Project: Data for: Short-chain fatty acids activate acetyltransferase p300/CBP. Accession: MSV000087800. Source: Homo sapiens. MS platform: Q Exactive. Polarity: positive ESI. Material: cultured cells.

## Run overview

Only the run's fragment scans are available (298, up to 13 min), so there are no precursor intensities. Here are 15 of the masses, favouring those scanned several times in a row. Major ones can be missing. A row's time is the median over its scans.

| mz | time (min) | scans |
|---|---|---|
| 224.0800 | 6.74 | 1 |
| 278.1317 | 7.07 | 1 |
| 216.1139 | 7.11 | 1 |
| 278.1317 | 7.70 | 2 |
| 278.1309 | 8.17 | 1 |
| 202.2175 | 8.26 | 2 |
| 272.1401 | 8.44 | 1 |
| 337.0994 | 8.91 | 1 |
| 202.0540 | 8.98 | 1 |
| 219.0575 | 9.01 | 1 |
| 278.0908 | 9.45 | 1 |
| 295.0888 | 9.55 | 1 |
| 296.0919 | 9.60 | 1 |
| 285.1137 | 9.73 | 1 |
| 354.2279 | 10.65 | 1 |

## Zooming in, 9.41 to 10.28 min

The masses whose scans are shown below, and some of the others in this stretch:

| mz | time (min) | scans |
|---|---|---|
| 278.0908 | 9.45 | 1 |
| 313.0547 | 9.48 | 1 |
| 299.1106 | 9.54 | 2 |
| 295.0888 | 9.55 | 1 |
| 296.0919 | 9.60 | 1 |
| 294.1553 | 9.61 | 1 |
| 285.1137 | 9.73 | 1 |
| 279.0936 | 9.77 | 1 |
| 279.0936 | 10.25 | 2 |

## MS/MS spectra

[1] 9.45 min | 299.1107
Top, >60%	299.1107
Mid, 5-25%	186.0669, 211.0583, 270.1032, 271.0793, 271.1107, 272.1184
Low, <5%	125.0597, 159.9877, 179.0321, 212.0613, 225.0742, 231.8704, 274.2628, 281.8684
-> Tentatively Triethyl citrate, CCOC(=O)CC(O)(CC(=O)OCC)C(=O)OCC (C12H20O7, [M+Na]+).
Annotated peaks:
125.0597 C7H9O2+
179.0321 C7H8NaO4+
211.0583 C8H12NaO5+ (C4H8O2 lost)
225.0742 C9H14NaO5+ (C3H6O2 lost)
271.0793 C10H16NaO7+ (C2H4 lost)
299.1107 C12H20NaO7+ (precursor)
Ranked candidates for C12H20O7 [M+Na]+:
Triethyl citrate, CCOC(=O)CC(O)(CC(=O)OCC)C(=O)OCC (68%)
diethyl 3-hydroxy-3-(2-methoxyacetyl)pentanedioate, CCOC(=O)CC(O)(CC(=O)OCC)C(=O)COC (4%)
2,5-diethoxy-3-ethoxycarbonyl-5-oxopentanoic acid, CCOC(=O)CC(C(=O)OCC)C(OCC)C(=O)O (4%)
triethyl 1-hydroxypropane-1,2,3-tricarboxylate, CCOC(=O)CC(C(=O)OCC)C(O)C(=O)OCC (4%)
not listed (20%)

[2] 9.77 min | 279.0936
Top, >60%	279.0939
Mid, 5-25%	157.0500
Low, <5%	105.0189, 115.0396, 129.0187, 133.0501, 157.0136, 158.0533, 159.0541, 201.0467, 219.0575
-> Tentative composition C18H16OP+.

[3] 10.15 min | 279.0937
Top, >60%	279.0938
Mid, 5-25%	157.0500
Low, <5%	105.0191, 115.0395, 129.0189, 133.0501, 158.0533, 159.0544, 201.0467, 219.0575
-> Tentative composition C18H16OP+.

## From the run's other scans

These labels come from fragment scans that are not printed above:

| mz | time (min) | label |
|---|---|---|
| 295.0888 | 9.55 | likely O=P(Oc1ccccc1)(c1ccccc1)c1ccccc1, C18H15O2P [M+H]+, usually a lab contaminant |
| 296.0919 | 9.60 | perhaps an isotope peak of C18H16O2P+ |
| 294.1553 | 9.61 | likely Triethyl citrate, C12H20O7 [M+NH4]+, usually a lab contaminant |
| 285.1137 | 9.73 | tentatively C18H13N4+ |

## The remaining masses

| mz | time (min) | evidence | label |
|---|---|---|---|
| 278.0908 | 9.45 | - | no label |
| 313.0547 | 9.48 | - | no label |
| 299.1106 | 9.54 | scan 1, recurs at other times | tentatively Triethyl citrate, C12H20O7 [M+Na]+, usually a lab contaminant (perhaps background, or a peak's tail) |
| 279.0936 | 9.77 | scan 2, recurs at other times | tentatively C18H16OP+ (perhaps background, or a peak's tail) |
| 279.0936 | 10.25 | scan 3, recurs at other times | tentatively C18H16OP+ (perhaps background, or a peak's tail) |